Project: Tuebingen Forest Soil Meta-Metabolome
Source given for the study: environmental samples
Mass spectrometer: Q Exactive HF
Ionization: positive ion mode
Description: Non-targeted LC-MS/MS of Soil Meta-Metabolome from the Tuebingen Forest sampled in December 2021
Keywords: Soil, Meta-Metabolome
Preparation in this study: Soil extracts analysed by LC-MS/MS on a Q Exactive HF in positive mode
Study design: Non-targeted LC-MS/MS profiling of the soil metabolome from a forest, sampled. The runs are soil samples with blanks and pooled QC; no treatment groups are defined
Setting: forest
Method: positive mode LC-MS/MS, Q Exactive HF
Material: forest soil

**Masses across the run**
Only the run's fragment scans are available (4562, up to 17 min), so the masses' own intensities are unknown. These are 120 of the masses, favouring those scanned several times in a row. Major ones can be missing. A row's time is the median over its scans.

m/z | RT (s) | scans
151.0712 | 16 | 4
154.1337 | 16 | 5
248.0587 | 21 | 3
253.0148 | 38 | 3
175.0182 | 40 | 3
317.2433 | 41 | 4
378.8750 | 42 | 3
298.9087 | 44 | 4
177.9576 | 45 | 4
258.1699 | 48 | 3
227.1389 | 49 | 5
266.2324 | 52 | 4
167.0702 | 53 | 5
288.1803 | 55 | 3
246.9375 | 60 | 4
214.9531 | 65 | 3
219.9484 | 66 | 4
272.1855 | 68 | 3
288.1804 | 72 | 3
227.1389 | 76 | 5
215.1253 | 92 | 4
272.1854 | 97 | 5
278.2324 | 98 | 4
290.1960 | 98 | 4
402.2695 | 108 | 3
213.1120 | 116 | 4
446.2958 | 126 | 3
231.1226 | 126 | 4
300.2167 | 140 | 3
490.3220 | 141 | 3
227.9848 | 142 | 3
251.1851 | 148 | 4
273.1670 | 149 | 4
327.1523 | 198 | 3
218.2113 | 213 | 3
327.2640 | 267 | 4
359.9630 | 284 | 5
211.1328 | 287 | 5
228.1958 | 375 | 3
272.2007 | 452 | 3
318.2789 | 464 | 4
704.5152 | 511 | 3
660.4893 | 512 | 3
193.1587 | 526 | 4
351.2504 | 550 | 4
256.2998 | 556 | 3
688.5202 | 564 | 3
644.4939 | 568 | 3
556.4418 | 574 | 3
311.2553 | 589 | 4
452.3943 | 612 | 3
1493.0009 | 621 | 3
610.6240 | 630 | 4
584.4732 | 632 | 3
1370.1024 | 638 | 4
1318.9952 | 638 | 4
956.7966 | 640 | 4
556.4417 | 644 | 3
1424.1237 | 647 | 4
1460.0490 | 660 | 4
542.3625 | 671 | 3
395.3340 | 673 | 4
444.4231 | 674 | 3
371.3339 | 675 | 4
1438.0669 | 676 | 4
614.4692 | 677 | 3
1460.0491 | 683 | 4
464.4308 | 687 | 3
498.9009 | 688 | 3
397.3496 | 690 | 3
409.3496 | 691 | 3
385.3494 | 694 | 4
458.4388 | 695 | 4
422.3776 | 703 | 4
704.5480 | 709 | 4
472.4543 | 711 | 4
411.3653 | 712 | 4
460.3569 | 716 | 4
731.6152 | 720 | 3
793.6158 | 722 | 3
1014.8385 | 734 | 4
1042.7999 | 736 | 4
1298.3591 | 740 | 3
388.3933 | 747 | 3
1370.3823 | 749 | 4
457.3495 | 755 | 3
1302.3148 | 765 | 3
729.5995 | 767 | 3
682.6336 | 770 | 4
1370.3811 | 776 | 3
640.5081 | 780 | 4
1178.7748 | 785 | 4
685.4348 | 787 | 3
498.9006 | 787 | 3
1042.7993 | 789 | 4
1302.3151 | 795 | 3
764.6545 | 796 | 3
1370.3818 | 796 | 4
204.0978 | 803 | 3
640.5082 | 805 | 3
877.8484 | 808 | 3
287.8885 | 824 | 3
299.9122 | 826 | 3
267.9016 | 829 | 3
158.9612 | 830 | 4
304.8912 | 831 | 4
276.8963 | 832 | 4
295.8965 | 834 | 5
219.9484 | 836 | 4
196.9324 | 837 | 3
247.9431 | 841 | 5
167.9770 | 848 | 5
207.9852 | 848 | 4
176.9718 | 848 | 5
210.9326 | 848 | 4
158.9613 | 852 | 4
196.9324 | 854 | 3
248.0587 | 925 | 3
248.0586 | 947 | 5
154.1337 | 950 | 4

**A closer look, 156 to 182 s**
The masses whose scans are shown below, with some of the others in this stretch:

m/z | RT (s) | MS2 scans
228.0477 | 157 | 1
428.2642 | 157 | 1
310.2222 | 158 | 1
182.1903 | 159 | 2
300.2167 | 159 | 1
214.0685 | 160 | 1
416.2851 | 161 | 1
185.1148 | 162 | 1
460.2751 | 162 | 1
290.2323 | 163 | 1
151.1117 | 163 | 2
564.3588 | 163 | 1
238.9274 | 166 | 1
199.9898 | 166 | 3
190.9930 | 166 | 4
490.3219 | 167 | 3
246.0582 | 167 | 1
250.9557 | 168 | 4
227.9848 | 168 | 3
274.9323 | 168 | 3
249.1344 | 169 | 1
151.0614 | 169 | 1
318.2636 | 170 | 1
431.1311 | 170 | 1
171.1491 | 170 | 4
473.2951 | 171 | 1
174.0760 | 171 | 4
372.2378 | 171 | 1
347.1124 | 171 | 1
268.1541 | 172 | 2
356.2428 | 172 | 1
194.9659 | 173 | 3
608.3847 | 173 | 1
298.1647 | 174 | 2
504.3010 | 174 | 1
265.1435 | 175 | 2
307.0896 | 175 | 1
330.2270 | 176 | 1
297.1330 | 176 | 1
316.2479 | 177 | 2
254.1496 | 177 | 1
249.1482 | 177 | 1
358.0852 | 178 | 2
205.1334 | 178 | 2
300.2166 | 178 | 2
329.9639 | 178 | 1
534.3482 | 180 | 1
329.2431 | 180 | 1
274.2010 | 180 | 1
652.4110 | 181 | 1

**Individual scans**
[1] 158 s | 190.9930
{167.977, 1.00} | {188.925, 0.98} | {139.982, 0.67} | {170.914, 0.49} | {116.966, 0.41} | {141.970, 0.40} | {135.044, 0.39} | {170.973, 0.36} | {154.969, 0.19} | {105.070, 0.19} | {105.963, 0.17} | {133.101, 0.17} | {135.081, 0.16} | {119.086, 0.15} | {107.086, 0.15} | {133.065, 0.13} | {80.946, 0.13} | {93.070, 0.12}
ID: Likely inorganic or metal-containing ion. A better scan would help confirm this. Confidence 0.78.

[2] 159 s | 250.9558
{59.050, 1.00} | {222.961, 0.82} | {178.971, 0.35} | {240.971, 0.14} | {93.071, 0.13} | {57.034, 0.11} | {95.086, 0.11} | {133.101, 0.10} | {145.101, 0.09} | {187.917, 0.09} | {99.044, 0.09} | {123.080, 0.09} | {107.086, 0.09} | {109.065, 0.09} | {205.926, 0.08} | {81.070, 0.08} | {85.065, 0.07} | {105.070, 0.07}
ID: Tentative composition C7H11Cl4O+. Confidence 0.53.
Assigned peaks: 57.034 = C3H5O+; 59.050 = C3H7O+; 81.070 = C6H9+; 85.065 = C5H9O+; 95.086 = C7H11+; 222.961 = C6H11Cl4+

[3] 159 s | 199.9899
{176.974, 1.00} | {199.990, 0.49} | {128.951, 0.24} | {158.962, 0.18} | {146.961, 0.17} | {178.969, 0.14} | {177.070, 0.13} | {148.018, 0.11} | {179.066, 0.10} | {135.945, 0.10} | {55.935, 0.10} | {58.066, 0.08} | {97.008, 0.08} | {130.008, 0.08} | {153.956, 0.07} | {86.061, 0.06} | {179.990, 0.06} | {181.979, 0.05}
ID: Likely inorganic or metal-containing ion. Confidence 0.80.

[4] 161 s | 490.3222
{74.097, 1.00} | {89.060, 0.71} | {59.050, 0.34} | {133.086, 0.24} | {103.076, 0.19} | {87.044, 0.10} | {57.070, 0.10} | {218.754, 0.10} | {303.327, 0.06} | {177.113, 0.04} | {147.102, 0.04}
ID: Composition C21H48NO11+; not identified further. Confidence 0.92. Class: Organooxygen compounds.
Assigned peaks: 57.070 = C4H9+; 59.050 = C3H7O+; 87.044 = C4H7O2+; 89.060 = C4H9O2+; 103.076 = C5H11O2+; 133.086 = C6H13O3+; 147.102 = C7H15O3+; 177.113 = C8H17O4+

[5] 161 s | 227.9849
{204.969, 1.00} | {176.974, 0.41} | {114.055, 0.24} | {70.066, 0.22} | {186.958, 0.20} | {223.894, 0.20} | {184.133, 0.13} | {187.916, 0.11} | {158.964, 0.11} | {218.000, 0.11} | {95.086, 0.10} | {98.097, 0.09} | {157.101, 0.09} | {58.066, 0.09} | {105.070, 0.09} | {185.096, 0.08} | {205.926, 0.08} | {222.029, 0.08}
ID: No confident match or formula.

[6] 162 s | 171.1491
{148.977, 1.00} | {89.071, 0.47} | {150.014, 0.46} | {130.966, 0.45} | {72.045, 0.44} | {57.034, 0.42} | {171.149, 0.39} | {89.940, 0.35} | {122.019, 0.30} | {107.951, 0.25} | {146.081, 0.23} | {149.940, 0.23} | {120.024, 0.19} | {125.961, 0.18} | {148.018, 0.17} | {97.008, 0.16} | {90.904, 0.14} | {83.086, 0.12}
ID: Composition C9H19N2O+; not identified further. Much of the strong signal is not assigned to this ion.

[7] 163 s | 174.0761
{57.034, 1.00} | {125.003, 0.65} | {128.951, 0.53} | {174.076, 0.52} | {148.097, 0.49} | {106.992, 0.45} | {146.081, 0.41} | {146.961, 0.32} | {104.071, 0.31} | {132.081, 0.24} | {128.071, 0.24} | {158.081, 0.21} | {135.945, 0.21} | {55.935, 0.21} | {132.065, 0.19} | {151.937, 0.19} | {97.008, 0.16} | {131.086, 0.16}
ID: Tentative composition C7H12NO4+. Much of the strong signal is not assigned to this ion.

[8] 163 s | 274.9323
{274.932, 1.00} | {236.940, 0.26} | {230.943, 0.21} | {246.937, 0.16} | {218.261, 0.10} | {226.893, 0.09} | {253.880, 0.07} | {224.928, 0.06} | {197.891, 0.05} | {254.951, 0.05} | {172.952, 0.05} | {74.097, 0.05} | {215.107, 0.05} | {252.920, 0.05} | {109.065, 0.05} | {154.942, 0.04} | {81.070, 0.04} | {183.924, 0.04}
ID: Precursor loses CO to 246.937, CO2 to 230.943. Fragments with one fitting formula: 74.097 C4H12N+.

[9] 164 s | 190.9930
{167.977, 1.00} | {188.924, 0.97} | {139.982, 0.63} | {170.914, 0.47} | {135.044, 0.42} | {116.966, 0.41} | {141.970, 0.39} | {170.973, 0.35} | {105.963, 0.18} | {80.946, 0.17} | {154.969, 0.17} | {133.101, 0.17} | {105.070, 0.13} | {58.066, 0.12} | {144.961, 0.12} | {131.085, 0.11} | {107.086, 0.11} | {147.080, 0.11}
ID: Likely inorganic or metal-containing ion. A better scan would help confirm this. Confidence 0.78.

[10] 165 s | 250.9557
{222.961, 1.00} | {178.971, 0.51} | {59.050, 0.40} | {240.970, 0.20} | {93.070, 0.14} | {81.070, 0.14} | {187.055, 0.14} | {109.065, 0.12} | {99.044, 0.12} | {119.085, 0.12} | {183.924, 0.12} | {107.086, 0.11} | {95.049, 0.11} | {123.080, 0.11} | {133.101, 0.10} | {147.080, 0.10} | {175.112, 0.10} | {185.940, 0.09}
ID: Tentative composition C7H11Cl4O+.

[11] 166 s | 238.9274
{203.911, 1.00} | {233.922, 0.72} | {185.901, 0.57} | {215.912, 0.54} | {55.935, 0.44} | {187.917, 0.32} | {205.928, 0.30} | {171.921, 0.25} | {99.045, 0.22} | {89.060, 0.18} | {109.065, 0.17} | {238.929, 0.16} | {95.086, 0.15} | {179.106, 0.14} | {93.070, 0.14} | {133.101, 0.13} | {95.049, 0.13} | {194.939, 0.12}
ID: Reads as iron adduct ion (FeC4H6NO5Cl+). Confidence 0.74.

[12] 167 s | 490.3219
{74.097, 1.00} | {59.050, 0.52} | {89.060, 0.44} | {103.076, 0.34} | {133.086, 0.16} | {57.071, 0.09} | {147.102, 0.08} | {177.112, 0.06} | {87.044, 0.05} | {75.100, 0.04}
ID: Composition C21H48NO11+; not identified further. Confidence 0.92. Class: Organooxygen compounds.
Assigned peaks: 57.071 = C4H9+; 59.050 = C3H7O+; 87.044 = C4H7O2+; 89.060 = C4H9O2+; 103.076 = C5H11O2+; 133.086 = C6H13O3+; 147.102 = C7H15O3+; 177.112 = C8H17O4+

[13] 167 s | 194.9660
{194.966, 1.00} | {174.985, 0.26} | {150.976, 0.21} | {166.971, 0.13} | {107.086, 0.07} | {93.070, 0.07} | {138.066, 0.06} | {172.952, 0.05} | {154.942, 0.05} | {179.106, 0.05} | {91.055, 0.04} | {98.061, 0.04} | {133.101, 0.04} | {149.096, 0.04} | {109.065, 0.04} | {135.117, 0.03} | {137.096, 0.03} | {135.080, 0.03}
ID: Precursor loses CO to 166.971, CO2 to 150.976.

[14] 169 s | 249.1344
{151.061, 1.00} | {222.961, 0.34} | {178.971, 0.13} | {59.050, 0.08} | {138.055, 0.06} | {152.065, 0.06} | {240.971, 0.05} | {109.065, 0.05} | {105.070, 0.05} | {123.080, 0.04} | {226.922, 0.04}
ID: Fragments with one fitting formula: 59.050 C3H7O+.

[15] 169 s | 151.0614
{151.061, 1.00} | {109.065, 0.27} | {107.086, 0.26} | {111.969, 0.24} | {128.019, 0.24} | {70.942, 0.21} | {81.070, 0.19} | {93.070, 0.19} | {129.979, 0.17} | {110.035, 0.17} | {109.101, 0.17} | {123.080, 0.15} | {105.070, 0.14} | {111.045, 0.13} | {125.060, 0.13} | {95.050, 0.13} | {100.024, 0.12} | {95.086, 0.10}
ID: Tentative composition C6H7N4O+. Much of the strong signal is not assigned to this ion.

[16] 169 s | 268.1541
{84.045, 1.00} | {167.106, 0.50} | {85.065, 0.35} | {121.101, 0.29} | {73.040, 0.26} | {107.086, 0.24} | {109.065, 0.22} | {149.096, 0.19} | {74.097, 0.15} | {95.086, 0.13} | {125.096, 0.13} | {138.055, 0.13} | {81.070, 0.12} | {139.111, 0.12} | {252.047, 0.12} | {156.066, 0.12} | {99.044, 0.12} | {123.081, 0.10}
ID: Composition C14H22NO4+; not identified further. Confidence 0.95.
Assigned peaks: 74.097 = C4H12N+; 81.070 = C6H9+; 84.045 = C4H6NO+; 85.065 = C5H9O+; 95.086 = C7H11+; 99.044 = C5H7O2+; 107.086 = C8H11+; 109.065 = C7H9O+; 121.101 = C9H13+; 123.081 = C8H11O+; 125.096 = C8H13O+; 138.055 = C7H8NO2+; 139.111 = C9H15O+; 149.096 = C10H13O+; 156.066 = C7H10NO3+; 167.106 = C10H15O2+

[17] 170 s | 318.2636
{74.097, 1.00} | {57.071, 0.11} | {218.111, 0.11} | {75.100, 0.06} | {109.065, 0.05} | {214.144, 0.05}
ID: Tentative formulas, best first: C17H36NO4+ 0.54. Assuming C17H36NO4+: assigned ions: 109.065 C7H9O+, 57.071 C4H9+.

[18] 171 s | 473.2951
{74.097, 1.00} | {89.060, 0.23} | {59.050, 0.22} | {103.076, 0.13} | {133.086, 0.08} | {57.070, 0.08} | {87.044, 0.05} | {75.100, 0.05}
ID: Tentative composition C21H45O11+. Much of the strong signal is not assigned to this ion.

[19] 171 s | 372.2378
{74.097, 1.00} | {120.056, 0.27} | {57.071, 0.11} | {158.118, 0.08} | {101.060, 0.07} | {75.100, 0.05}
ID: Tentative composition C19H34NO6+. A better scan would help confirm this. Confidence 0.71.
Assigned peaks: 57.071 = C4H9+; 74.097 = C4H12N+; 101.060 = C5H9O2+; 158.118 = C8H16NO2+

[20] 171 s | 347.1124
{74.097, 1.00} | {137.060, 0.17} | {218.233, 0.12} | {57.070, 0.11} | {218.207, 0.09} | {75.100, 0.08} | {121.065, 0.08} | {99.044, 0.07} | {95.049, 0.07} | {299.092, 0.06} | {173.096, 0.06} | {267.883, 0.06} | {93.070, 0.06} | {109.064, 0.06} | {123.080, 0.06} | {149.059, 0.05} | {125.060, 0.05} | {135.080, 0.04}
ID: Tentative composition C18H19O7+. Much of the strong signal is not assigned to this ion.

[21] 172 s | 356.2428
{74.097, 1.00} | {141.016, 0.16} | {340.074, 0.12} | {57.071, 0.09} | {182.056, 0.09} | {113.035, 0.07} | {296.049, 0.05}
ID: Tentative composition C19H34NO5+. Confidence 0.68.
Assigned peaks: 57.071 = C4H9+; 74.097 = C4H12N+

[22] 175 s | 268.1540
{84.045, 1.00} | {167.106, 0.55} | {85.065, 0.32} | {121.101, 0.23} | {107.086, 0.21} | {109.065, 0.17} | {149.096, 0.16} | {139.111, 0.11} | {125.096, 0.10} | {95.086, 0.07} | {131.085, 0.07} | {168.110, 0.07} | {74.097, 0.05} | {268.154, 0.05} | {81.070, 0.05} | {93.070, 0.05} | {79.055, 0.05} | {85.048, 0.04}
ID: Composition C14H22NO4+; not identified further. Confidence 0.95.
Assigned peaks: 74.097 = C4H12N+; 79.055 = C6H7+; 81.070 = C6H9+; 84.045 = C4H6NO+; 85.065 = C5H9O+; 93.070 = C7H9+; 95.086 = C7H11+; 107.086 = C8H11+; 109.065 = C7H9O+; 121.101 = C9H13+; 125.096 = C8H13O+; 131.085 = C10H11+; 139.111 = C9H15O+; 149.096 = C10H13O+; 167.106 = C10H15O2+; 268.154 = precursor

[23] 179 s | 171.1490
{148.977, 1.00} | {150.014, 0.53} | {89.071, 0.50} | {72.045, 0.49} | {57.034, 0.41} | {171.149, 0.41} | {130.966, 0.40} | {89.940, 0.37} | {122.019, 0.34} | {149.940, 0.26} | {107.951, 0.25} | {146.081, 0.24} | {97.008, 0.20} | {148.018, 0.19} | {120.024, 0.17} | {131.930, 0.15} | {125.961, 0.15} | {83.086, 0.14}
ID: Composition C9H19N2O+; not identified further. Much of the strong signal is not assigned to this ion.

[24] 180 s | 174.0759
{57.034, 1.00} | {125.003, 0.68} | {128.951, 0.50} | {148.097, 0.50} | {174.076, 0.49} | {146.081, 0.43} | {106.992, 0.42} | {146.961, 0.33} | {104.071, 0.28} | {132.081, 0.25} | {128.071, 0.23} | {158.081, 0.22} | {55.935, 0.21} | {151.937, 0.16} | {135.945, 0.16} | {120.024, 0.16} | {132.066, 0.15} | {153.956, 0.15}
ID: Tentative composition C7H12NO4+. Much of the strong signal is not assigned to this ion.

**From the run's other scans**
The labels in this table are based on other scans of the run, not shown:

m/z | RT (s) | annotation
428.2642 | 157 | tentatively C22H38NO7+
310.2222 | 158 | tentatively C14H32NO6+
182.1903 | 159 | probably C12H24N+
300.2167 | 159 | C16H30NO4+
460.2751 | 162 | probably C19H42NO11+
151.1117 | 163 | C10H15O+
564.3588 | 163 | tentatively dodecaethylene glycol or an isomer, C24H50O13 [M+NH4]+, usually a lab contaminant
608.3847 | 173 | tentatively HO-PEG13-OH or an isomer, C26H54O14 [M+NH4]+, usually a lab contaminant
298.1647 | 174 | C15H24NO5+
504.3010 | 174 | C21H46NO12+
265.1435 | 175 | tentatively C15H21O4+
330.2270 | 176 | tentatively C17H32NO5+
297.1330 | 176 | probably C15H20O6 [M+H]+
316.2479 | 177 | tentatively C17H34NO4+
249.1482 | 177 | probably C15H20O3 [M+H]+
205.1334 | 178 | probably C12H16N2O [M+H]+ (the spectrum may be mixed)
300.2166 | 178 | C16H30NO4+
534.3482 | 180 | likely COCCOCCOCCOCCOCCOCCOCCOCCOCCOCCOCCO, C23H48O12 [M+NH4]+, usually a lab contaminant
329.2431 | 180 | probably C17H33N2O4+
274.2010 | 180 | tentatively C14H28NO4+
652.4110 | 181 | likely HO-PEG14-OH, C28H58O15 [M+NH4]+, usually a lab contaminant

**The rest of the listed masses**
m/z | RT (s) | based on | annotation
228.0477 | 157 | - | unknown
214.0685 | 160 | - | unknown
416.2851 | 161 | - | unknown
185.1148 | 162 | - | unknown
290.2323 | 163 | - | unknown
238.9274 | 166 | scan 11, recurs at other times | probably an iron adduct ion (perhaps background, or a peak's tail)
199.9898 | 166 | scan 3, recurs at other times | probably an inorganic or metal-containing ion (perhaps background, or a peak's tail)
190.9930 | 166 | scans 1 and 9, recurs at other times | probably an inorganic or metal-containing ion (perhaps background, or a peak's tail)
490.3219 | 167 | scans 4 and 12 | C21H48NO11+, in a PEG-type series, so probably a contaminant
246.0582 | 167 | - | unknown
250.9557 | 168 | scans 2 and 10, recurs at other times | tentatively C7H11Cl4O+ (perhaps background, or a peak's tail)
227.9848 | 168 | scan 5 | unknown
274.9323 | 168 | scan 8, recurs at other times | unknown (perhaps background, or a peak's tail)
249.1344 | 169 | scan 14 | unknown
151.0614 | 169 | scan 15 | tentatively C6H7N4O+ (the spectrum may be mixed)
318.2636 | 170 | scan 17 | unknown
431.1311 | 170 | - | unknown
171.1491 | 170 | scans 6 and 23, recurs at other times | probably C9H19N2O+ (the spectrum may be mixed) (perhaps background, or a peak's tail)
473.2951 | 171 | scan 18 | tentatively C21H45O11+ (the spectrum may be mixed)
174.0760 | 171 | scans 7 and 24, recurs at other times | tentatively C7H12NO4+ (the spectrum may be mixed) (perhaps background, or a peak's tail)
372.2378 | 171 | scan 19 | tentatively C19H34NO6+
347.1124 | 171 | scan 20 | tentatively C18H19O7+ (the spectrum may be mixed)
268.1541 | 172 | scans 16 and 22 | C14H22NO4+
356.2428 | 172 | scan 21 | tentatively C19H34NO5+
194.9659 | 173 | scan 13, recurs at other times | unknown (perhaps background, or a peak's tail)
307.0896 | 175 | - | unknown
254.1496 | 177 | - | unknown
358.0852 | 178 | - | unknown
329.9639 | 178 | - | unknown